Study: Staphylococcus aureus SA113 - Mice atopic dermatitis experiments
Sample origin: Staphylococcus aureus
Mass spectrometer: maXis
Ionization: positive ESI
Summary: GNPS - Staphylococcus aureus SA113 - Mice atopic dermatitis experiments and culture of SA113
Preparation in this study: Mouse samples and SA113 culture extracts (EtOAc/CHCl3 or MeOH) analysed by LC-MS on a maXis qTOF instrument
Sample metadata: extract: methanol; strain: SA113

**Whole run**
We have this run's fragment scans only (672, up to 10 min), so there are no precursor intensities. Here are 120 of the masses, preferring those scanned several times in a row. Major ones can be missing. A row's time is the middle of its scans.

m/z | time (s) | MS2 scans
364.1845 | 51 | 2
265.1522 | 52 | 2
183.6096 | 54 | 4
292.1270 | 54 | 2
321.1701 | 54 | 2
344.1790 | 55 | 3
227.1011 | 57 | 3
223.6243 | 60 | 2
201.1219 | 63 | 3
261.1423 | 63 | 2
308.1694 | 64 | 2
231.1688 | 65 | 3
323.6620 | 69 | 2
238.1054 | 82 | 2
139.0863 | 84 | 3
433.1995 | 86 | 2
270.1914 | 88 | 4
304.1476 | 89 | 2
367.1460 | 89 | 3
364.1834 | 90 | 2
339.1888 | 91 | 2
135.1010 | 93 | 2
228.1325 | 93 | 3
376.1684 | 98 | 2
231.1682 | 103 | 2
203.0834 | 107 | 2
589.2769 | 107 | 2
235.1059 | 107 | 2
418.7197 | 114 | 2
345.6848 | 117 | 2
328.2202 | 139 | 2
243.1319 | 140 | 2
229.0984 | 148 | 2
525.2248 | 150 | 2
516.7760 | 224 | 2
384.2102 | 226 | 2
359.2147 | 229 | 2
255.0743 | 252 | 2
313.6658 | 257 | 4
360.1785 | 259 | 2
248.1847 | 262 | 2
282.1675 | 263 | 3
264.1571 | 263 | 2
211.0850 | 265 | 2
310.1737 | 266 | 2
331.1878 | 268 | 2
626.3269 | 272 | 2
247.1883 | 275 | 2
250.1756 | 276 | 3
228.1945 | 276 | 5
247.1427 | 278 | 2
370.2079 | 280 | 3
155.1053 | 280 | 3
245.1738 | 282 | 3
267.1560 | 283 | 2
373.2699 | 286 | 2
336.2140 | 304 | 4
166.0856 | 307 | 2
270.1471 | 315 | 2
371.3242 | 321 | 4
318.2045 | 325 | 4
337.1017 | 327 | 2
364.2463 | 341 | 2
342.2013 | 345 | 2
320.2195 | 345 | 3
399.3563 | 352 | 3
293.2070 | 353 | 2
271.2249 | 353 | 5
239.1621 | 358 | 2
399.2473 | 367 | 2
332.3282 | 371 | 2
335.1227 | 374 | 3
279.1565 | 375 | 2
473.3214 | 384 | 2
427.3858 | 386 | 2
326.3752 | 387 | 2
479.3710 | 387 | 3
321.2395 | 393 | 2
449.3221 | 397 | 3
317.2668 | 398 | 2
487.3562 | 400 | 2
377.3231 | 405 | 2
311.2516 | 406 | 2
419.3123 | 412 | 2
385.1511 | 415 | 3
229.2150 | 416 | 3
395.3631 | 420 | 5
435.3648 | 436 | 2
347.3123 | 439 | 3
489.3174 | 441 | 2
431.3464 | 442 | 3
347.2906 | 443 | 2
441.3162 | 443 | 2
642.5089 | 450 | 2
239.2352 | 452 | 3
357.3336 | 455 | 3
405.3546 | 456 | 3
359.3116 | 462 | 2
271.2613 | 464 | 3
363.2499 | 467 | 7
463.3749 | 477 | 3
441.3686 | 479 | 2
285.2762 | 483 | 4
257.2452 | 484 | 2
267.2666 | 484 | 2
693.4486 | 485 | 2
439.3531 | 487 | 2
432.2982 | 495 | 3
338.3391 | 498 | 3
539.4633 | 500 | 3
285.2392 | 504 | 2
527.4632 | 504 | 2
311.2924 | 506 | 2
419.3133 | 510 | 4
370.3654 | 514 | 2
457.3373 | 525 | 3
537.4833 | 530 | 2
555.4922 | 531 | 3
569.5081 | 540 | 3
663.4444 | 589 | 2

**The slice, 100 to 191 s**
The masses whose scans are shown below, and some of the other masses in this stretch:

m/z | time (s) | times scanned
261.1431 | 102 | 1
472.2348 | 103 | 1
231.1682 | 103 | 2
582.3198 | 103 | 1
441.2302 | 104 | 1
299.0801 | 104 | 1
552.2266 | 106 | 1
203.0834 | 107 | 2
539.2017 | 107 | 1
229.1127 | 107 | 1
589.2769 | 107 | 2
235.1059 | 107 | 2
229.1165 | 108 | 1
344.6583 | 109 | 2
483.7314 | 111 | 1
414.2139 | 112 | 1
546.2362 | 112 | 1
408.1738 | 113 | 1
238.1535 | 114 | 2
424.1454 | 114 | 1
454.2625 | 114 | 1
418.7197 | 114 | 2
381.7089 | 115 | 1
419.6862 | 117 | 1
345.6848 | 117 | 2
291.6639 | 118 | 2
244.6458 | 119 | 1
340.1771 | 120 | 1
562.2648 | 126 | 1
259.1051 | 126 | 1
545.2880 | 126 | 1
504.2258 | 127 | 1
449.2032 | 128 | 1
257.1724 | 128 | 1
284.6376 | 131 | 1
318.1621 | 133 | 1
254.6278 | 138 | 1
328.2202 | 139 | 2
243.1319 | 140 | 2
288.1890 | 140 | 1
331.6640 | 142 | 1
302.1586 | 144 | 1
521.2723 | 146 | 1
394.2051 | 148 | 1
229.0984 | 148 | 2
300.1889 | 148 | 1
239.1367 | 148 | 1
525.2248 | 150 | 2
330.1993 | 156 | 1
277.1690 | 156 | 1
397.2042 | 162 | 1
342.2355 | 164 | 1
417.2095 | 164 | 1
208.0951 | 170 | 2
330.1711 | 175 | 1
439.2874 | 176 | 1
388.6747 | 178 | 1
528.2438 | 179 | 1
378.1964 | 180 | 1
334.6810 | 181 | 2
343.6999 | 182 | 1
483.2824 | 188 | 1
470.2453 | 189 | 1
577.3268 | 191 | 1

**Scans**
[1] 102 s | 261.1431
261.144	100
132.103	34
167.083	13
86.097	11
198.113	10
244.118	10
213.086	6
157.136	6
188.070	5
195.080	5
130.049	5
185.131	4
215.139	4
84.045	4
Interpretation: Tentatively gamma-Glutamylleucine, CC(C)CC(NC(=O)CCC(N)C(=O)O)C(=O)O or a related isomer (C11H20N2O5, [M+H]+). Confidence 0.55. Likely class: Carboxylic acids and derivatives.
Fragment ions: 84.045 = C4H6NO+ loss of C7H15NO4; 86.097 = C5H12N+ loss of C6H9NO5; 130.049 = C5H8NO3+ loss of C6H13NO2; 132.103 = C6H14NO2+ loss of C5H7NO3; 167.083 = C8H11N2O2+; 185.131 = C9H17N2O2+ loss of C2H4O3; 198.113 = C10H16NO3+ loss of CH5NO2; 213.086 = C9H13N2O4+; 215.139 = C10H19N2O3+ loss of CH2O2; 244.118 = C11H18NO5+ loss of NH3; 261.144 = precursor
Chance of each structure for C11H20N2O5 [M+H]+: gamma-Glutamylleucine, CC(C)CC(NC(=O)CCC(N)C(=O)O)C(=O)O: 0.22; gamma-Glu-Ile, CCC(C)C(NC(=O)CCC(N)C(=O)O)C(=O)O: 0.13; 2-[[(4S)-4-amino-4-carboxybutanoyl]amino]hexanoic acid, CCCCC(NC(=O)CCC(N)C(=O)O)C(=O)O: 0.07; something else: 0.58

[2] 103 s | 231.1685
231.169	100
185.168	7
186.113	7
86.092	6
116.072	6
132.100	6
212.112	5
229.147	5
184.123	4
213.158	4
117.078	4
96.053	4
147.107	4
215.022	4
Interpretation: Ion formula probably C11H23N2O3+.

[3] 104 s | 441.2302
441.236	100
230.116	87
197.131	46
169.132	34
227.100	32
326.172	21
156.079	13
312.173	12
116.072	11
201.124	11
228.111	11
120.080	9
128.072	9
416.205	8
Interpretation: Ion formula probably C20H33N4O7+. This spectrum alone may not be enough to confirm it. Confidence 0.62.
Fragment ions: 116.072 = C5H10NO2+; 120.080 = C8H10N+; 128.072 = C6H10NO2+; 156.079 = C11H10N+; 197.131 = C15H17+; 201.124 = C9H17N2O3+; 227.100 = C5H15N4O6+; 312.173 = C18H22N3O2+; 326.172 = C15H24N3O5+ loss of C5H9NO2; 441.236 = precursor

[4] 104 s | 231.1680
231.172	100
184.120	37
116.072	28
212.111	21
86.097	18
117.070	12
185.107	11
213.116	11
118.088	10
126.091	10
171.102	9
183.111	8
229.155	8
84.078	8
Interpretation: Unassigned.

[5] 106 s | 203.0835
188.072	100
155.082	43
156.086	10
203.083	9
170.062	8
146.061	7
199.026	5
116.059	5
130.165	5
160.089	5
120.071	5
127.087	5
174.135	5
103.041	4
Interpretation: Ion formula C8H15N2O2S+; adduct and structure open. This scan alone may not settle the call. Some main peaks are unassigned, so the spectrum may be mixed.

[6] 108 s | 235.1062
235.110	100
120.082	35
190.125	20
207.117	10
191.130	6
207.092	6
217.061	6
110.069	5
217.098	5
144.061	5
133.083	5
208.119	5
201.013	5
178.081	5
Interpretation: C12H15N2O3+; most likely C12H14N2O3 as [M+H]+. No structure assigned.

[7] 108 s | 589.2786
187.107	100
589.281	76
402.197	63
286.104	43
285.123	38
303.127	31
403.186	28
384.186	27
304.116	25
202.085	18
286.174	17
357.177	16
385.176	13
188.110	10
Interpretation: Ion formula probably C24H41N6O11+. Confidence 0.55.
Fragment ions: 187.107 = C8H15N2O3+; 286.104 = C11H16N3O6+; 589.281 = precursor

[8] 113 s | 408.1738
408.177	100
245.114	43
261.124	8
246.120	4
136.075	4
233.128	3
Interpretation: Ranked ion formulas (unconfirmed): C19H26N3O7+, score 0.19. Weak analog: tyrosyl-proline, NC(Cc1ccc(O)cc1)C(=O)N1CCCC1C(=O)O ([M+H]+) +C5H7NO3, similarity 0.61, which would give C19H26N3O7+.

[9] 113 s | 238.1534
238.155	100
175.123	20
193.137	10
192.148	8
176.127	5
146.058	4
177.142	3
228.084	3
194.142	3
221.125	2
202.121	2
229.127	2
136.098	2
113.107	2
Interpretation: Ion formula probably C12H20N3O2+.

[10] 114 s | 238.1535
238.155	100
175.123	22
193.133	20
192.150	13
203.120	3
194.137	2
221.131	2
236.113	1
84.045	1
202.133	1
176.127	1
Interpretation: C12H20N3O2+; most likely C12H19N3O2 as [M+H]+. No structure assigned. Confidence 0.82.
Fragment ions: 84.045 = C4H6NO+ loss of C8H14N2O; 175.123 = C11H15N2+ loss of CH5NO2; 192.150 = C11H18N3+ loss of CH2O2; 193.133 = C11H17N2O+ loss of CH3NO; 202.133 = C12H16N3+ loss of 2 H2O; 203.120 = C12H15N2O+ loss of H2O + NH3; 221.131 = C12H17N2O2+ loss of NH3; 238.155 = precursor

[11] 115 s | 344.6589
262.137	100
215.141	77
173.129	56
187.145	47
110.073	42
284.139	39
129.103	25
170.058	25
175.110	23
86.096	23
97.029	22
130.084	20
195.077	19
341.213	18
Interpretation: Fragments with one fitting formula: 86.096 C5H12N+. Commonly read as 86.096 (leucine or isoleucine immonium), though other structures fit.

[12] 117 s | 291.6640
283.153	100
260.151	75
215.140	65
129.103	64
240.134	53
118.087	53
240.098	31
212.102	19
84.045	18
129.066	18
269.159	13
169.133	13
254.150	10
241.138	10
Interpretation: Fragments with one fitting formula: 84.045 C4H6NO+. Commonly read as 84.045 (glutamate or glutamine fragment), though other structures fit.

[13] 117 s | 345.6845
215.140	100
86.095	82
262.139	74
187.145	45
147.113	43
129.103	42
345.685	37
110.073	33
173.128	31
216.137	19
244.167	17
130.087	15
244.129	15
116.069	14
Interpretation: Fragments with one fitting formula: 86.095 C5H12N+. Commonly read as 86.095 (leucine or isoleucine immonium), though other structures fit.

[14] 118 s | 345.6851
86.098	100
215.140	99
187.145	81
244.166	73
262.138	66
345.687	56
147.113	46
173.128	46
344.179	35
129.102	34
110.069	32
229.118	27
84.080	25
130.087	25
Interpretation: Fragments with one fitting formula: 86.098 C5H12N+, 84.080 C5H10N+. Commonly read as 86.098 (leucine or isoleucine immonium), 84.080 (lysine or pipecolate immonium), though other structures fit.

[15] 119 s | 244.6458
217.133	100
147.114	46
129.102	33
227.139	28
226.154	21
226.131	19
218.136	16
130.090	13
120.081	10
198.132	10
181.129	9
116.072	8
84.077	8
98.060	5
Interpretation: Not annotated.

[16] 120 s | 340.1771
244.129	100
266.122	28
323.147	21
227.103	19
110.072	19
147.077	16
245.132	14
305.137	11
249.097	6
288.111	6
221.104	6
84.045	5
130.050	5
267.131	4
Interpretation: Ion formula probably C18H22N5O2+. This scan alone may not settle the call. Some main peaks are unassigned, so the spectrum may be mixed.

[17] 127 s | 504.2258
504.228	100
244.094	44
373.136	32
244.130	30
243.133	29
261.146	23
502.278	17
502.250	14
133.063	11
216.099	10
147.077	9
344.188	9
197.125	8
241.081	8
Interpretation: No annotation.

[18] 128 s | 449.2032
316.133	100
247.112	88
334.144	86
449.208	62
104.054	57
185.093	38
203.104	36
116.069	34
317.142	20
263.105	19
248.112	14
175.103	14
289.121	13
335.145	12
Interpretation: Tentatively CSCCC(NC(=O)C(NC(=O)C(N)C(C)O)C(C)O)C(=O)N1CCCC1C(=O)O or a related isomer (C18H32N4O7S, [M+H]+). Confidence 0.51.
Fragment ions: 104.054 = C4H10NS+; 185.093 = C8H13N2O3+; 203.104 = C8H15N2O4+; 247.112 = C10H19N2O3S+; 263.105 = C10H19N2O4S+ loss of C8H14N2O3; 334.144 = C13H24N3O5S+ loss of C5H9NO2; 449.208 = precursor
Chance of each structure for C18H32N4O7S [M+H]+: CSCCC(NC(=O)C(NC(=O)C(N)C(C)O)C(C)O)C(=O)N1CCCC1C(=O)O: 0.38; something else: 0.62

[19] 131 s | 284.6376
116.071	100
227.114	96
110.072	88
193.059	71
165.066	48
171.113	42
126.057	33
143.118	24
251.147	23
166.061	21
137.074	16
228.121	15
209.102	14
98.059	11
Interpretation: Unassigned.

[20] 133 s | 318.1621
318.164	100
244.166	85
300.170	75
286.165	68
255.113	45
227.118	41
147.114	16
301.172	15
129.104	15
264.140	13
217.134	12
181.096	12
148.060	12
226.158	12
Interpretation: Ion formula probably C13H24N3O6+. This spectrum alone may not be enough to confirm it. Confidence 0.72.
Fragment ions: 129.104 = C6H13N2O+ loss of C7H11NO5; 147.114 = C6H15N2O2+ loss of C7H9NO4; 148.060 = C5H10NO4+ loss of C8H14N2O2; 181.096 = C9H13N2O2+ loss of C4H11NO4; 226.158 = C11H20N3O2+ loss of C2H4O4; 244.166 = C11H22N3O3+ loss of C2H2O3; 318.164 = precursor

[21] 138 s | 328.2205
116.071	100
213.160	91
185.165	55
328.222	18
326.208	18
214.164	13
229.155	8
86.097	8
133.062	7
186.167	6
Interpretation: C16H30N3O4+; most likely C16H29N3O4 as [M+H]+. No structure assigned. Confidence 0.97.
Fragment ions: 86.097 = C5H12N+; 116.071 = C5H10NO2+; 133.062 = C4H9N2O3+ loss of C12H21NO; 185.165 = C10H21N2O+ loss of C6H9NO3; 213.160 = C11H21N2O2+ loss of C5H9NO2; 229.155 = C11H21N2O3+ loss of C5H9NO; 328.222 = precursor
Chance of each structure for C16H29N3O4 [M+H]+: Val-Leu-Pro, CC(C)CC(NC(=O)C(N)C(C)C)C(=O)N1CCCC1C(=O)O: 0.29; Val-Ile-Pro, CCC(C)C(NC(=O)C(N)C(C)C)C(=O)N1CCCC1C(=O)O: 0.14; Ile-Val-Pro, CCC(C)C(N)C(=O)NC(C(=O)N1CCCC1C(=O)O)C(C)C: 0.06; Leu-Val-Pro, CC(C)CC(N)C(=O)NC(C(=O)N1CCCC1C(=O)O)C(C)C: 0.05; something else: 0.46

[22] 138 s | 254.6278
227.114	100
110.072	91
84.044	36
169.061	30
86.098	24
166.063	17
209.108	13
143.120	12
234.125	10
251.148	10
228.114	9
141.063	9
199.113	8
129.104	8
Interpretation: No annotation.

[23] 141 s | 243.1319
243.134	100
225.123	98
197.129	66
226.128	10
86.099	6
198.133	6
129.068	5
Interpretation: C11H19N2O4+; most likely C11H18N2O4 as [M+H]+. No structure assigned. Confidence 0.96.
Fragment ions: 129.068 = C5H9N2O2+ loss of C6H10O2; 197.129 = C10H17N2O2+ loss of CH2O2; 225.123 = C11H17N2O3+ loss of H2O; 243.134 = precursor

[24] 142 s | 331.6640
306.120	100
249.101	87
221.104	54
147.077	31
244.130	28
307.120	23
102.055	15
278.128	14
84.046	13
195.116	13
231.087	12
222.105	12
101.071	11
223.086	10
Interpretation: Fragments with one fitting formula: 102.055 C4H8NO2+, 101.071 C4H9N2O+, 84.046 C4H6NO+.

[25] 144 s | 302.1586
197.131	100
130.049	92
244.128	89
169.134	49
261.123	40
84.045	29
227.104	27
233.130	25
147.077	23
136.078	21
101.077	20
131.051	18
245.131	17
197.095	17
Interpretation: Fragments with one fitting formula: 84.045 C4H6NO+. Commonly read as 84.045 (glutamate or glutamine fragment), though other structures fit.

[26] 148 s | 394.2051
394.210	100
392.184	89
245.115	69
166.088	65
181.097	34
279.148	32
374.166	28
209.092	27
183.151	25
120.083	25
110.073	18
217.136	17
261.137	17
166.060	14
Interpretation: No annotation.

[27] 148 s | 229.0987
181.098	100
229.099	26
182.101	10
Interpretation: Tentatively cyclo(methionylpropyl), CSCCC1NC(=O)C2CCCN2C1=O or a related isomer (C10H16N2O2S, [M+H]+). Confidence 0.60. Likely class: Carboxylic acids and derivatives.
Fragment ions: 181.098 = C9H13N2O2+ loss of CH4S; 229.099 = precursor

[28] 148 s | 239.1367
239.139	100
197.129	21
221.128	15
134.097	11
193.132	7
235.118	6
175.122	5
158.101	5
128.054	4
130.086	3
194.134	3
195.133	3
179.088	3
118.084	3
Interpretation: Ion formula probably C12H19N2O3+. Confidence 0.61.
Fragment ions: 130.086 = C6H12NO2+ loss of C6H7NO; 134.097 = C9H12N+ loss of C3H7NO3; 193.132 = C11H17N2O+ loss of CH2O2; 197.129 = C10H17N2O2+ loss of C2H2O; 221.128 = C12H17N2O2+ loss of H2O; 239.139 = precursor

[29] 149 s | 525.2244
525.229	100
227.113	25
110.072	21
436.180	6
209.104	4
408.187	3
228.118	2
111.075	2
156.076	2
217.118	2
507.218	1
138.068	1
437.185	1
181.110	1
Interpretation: C22H33N6O9+; most likely C22H32N6O9 as [M+H]+. No structure assigned. Confidence 0.71.
Fragment ions: 110.072 = C5H8N3+; 156.076 = C6H10N3O2+; 408.187 = C18H26N5O6+ loss of C4H7NO3; 436.180 = C19H26N5O7+ loss of C3H7NO2; 507.218 = C22H31N6O8+ loss of H2O; 525.229 = precursor

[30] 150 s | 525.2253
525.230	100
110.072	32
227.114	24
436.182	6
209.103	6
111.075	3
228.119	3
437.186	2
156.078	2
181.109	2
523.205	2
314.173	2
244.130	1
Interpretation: C22H33N6O9+; most likely C22H32N6O9 as [M+H]+. No structure assigned. Confidence 0.71. Likely class: Polypeptides.
Fragment ions: 110.072 = C5H8N3+; 156.078 = C6H10N3O2+; 244.130 = C10H18N3O4+; 436.182 = C19H26N5O7+ loss of C3H7NO2; 525.230 = precursor

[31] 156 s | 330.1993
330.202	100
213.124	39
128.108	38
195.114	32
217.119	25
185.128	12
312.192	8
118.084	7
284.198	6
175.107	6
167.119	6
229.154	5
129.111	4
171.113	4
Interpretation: C15H28N3O5+; most likely C15H27N3O5 as [M+H]+. No structure assigned. Confidence 0.79.
Fragment ions: 128.108 = C7H14NO+; 167.119 = C9H15N2O+ loss of C6H13NO4; 171.113 = C8H15N2O2+ loss of C7H13NO3; 175.107 = C7H15N2O3+ loss of C8H13NO2; 185.128 = C9H17N2O2+ loss of C6H11NO3; 195.114 = C10H15N2O2+ loss of C5H13NO3; 213.124 = C10H17N2O3+ loss of C5H11NO2; 217.119 = C9H17N2O4+ loss of C6H11NO; 229.154 = C11H21N2O3+ loss of C4H7NO2; 284.198 = C14H26N3O3+ loss of CH2O2; 312.192 = C15H26N3O4+ loss of H2O; 330.202 = precursor

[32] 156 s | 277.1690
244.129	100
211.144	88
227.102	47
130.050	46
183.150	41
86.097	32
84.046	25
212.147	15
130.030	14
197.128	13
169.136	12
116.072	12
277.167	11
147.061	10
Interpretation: Fragments with one fitting formula: 116.072 C5H10NO2+, 86.097 C5H12N+, 84.046 C4H6NO+. Commonly read as 86.097 (leucine or isoleucine immonium), 84.046 (glutamate or glutamine fragment), though other structures fit.

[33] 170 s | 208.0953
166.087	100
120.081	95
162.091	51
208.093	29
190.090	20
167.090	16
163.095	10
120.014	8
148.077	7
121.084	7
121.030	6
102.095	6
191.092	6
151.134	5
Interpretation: [M+H]+, C11H13NO3, c1ccccc1CC(NC(C)=O)C(=O)O, N-acetylphenylalanine [level 2].
Fragment ions: 120.081 = C8H10N+ phenylalanine immonium; 162.091 = C10H12NO+ loss of CH2O2; 166.087 = C9H12NO2+ loss of C2H2O

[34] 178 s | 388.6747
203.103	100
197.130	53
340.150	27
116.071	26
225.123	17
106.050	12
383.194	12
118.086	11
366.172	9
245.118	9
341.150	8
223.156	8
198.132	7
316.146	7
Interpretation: Fragments with one fitting formula: 118.086 C5H12NO2+, 116.071 C5H10NO2+, 106.050 C3H8NO3+.

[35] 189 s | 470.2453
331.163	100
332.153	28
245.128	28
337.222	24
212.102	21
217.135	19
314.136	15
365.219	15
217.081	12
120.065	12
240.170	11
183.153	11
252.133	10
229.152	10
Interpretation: Fragments with one fitting formula: 120.065 C4H10NO3+.

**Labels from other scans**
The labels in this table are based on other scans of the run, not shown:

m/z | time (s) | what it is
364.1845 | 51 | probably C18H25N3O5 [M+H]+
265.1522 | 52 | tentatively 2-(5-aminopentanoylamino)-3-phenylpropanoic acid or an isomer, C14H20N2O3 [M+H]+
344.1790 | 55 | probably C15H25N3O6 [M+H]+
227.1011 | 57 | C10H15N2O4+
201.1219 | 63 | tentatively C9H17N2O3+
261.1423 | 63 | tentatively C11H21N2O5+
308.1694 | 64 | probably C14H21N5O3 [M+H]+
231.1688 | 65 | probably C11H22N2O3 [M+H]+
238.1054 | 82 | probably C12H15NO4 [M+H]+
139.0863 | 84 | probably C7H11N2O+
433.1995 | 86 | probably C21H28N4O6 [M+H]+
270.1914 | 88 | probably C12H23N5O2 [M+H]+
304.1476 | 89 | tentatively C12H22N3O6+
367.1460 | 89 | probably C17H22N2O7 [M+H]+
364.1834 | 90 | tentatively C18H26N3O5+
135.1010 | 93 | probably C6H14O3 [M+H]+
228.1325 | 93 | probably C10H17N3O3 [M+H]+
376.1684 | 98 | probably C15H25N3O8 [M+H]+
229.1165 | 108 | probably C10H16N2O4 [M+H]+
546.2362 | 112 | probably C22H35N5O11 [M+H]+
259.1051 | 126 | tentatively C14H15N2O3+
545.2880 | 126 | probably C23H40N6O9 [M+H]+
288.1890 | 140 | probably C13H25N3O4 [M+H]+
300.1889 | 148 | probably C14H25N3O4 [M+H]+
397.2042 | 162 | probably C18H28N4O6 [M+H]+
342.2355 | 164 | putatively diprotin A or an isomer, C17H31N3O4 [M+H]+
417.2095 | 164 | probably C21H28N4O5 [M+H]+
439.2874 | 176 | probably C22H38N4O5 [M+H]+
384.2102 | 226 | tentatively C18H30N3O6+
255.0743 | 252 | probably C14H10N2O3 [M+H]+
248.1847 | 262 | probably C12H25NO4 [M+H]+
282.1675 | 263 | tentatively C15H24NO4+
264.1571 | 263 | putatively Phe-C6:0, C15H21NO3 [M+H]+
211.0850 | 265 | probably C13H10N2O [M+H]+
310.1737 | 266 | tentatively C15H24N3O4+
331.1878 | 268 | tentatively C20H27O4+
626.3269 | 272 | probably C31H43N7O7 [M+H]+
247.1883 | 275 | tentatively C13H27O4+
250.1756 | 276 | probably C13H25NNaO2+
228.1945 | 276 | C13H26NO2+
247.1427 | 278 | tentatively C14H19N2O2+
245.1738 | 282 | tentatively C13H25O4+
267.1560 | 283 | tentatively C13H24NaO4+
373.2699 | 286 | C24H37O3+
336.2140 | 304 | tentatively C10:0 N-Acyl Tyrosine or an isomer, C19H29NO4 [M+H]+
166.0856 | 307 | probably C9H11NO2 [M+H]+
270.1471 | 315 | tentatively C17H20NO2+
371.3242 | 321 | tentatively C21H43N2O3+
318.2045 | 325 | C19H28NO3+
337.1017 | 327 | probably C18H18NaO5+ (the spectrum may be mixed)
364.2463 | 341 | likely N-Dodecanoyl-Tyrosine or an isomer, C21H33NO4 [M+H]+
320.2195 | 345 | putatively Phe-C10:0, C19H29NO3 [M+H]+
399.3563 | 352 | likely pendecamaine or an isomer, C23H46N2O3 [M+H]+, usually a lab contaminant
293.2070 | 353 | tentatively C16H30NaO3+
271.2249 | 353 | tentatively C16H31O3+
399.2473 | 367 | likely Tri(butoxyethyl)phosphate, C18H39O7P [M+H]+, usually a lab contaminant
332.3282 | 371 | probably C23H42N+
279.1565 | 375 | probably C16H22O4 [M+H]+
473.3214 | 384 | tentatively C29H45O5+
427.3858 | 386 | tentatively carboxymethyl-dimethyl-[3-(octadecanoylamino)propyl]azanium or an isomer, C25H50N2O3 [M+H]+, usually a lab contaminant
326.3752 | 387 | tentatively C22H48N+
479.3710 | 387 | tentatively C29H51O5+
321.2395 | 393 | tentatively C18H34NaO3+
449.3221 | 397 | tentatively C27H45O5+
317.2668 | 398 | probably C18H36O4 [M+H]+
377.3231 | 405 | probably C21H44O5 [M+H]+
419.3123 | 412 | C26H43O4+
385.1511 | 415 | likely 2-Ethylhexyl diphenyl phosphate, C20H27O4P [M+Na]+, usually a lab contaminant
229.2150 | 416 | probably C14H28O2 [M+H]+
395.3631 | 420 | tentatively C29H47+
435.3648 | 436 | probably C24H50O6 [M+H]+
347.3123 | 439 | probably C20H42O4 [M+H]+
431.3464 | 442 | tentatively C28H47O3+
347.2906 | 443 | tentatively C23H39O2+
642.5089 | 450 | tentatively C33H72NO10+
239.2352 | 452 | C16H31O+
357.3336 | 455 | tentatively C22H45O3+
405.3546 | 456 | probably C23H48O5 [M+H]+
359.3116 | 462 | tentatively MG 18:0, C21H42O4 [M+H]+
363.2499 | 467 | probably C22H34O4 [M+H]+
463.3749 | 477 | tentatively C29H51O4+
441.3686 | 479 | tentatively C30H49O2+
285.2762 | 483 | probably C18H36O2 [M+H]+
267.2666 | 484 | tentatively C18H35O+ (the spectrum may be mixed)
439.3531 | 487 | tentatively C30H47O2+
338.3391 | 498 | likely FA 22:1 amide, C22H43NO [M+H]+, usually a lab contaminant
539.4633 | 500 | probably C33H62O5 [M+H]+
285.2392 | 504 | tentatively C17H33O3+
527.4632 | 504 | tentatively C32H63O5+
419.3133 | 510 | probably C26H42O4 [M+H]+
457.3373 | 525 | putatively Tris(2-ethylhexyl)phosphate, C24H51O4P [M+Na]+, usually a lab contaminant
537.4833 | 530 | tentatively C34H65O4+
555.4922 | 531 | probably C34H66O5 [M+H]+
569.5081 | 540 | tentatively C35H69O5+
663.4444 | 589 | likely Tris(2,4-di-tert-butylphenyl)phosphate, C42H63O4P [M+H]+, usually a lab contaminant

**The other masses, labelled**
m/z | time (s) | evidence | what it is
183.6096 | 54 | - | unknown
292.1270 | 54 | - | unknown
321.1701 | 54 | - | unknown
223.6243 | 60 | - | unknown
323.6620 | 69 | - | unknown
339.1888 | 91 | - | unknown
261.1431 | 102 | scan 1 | tentatively gamma-Glutamylleucine or an isomer, C11H20N2O5 [M+H]+
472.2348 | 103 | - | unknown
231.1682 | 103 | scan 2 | tentatively C11H23N2O3+
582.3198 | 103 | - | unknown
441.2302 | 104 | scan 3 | tentatively C20H33N4O7+
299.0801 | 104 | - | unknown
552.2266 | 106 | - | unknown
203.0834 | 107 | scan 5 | probably C8H15N2O2S+ (the spectrum may be mixed)
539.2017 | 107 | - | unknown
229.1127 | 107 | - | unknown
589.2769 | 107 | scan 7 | tentatively C24H41N6O11+
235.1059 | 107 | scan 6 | probably C12H14N2O3 [M+H]+
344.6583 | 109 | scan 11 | unknown
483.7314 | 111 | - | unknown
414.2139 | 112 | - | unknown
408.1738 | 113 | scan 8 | unknown
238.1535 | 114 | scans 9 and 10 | probably C12H19N3O2 [M+H]+
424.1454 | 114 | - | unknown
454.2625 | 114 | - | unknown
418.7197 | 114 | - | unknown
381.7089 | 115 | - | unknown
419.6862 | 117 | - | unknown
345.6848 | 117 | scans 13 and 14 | unknown
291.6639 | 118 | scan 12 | unknown
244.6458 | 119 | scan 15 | unknown
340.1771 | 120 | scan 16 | tentatively C18H22N5O2+ (the spectrum may be mixed)
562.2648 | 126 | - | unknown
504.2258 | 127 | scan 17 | unknown
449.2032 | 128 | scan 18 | tentatively CSCCC(NC(=O)C(NC(=O)C(N)C(C)O)C(C)O)C(=O)N1CCCC1C(=O)O or an isomer, C18H32N4O7S [M+H]+
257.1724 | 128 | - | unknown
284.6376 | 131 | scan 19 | unknown
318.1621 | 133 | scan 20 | tentatively C13H24N3O6+
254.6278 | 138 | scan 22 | unknown
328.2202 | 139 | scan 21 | probably C16H29N3O4 [M+H]+
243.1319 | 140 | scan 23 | probably C11H18N2O4 [M+H]+
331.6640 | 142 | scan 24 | unknown
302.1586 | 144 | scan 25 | unknown
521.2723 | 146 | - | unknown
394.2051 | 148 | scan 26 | unknown
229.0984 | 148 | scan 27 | tentatively cyclo(methionylpropyl) or an isomer, C10H16N2O2S [M+H]+
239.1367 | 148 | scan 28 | tentatively C12H19N2O3+
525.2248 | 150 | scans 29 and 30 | probably C22H32N6O9 [M+H]+
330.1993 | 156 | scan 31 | probably C15H27N3O5 [M+H]+
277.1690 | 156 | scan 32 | unknown
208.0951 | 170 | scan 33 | putatively N-acetylphenylalanine, C11H13NO3 [M+H]+
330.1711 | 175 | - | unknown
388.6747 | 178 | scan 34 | unknown
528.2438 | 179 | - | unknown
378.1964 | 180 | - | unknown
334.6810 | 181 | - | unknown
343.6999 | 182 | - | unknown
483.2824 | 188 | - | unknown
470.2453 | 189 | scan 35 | unknown
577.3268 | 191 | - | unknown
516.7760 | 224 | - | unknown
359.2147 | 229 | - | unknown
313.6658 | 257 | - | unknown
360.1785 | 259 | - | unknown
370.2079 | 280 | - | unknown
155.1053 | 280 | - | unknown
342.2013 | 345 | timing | probably [M+Na]+ of the molecule that gives 320.2195 (putatively Phe-C10:0)
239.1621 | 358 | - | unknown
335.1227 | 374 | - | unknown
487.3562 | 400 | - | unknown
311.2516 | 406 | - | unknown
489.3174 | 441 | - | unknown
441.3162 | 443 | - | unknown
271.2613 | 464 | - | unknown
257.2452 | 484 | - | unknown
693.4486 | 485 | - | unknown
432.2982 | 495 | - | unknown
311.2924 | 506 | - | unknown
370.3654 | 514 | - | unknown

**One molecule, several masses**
- At 345 s, 2 masses probably come from one molecule, putatively Phe-C10:0 (C19H29NO3): 320.2195 [M+H]+ and 342.2013 [M+Na]+.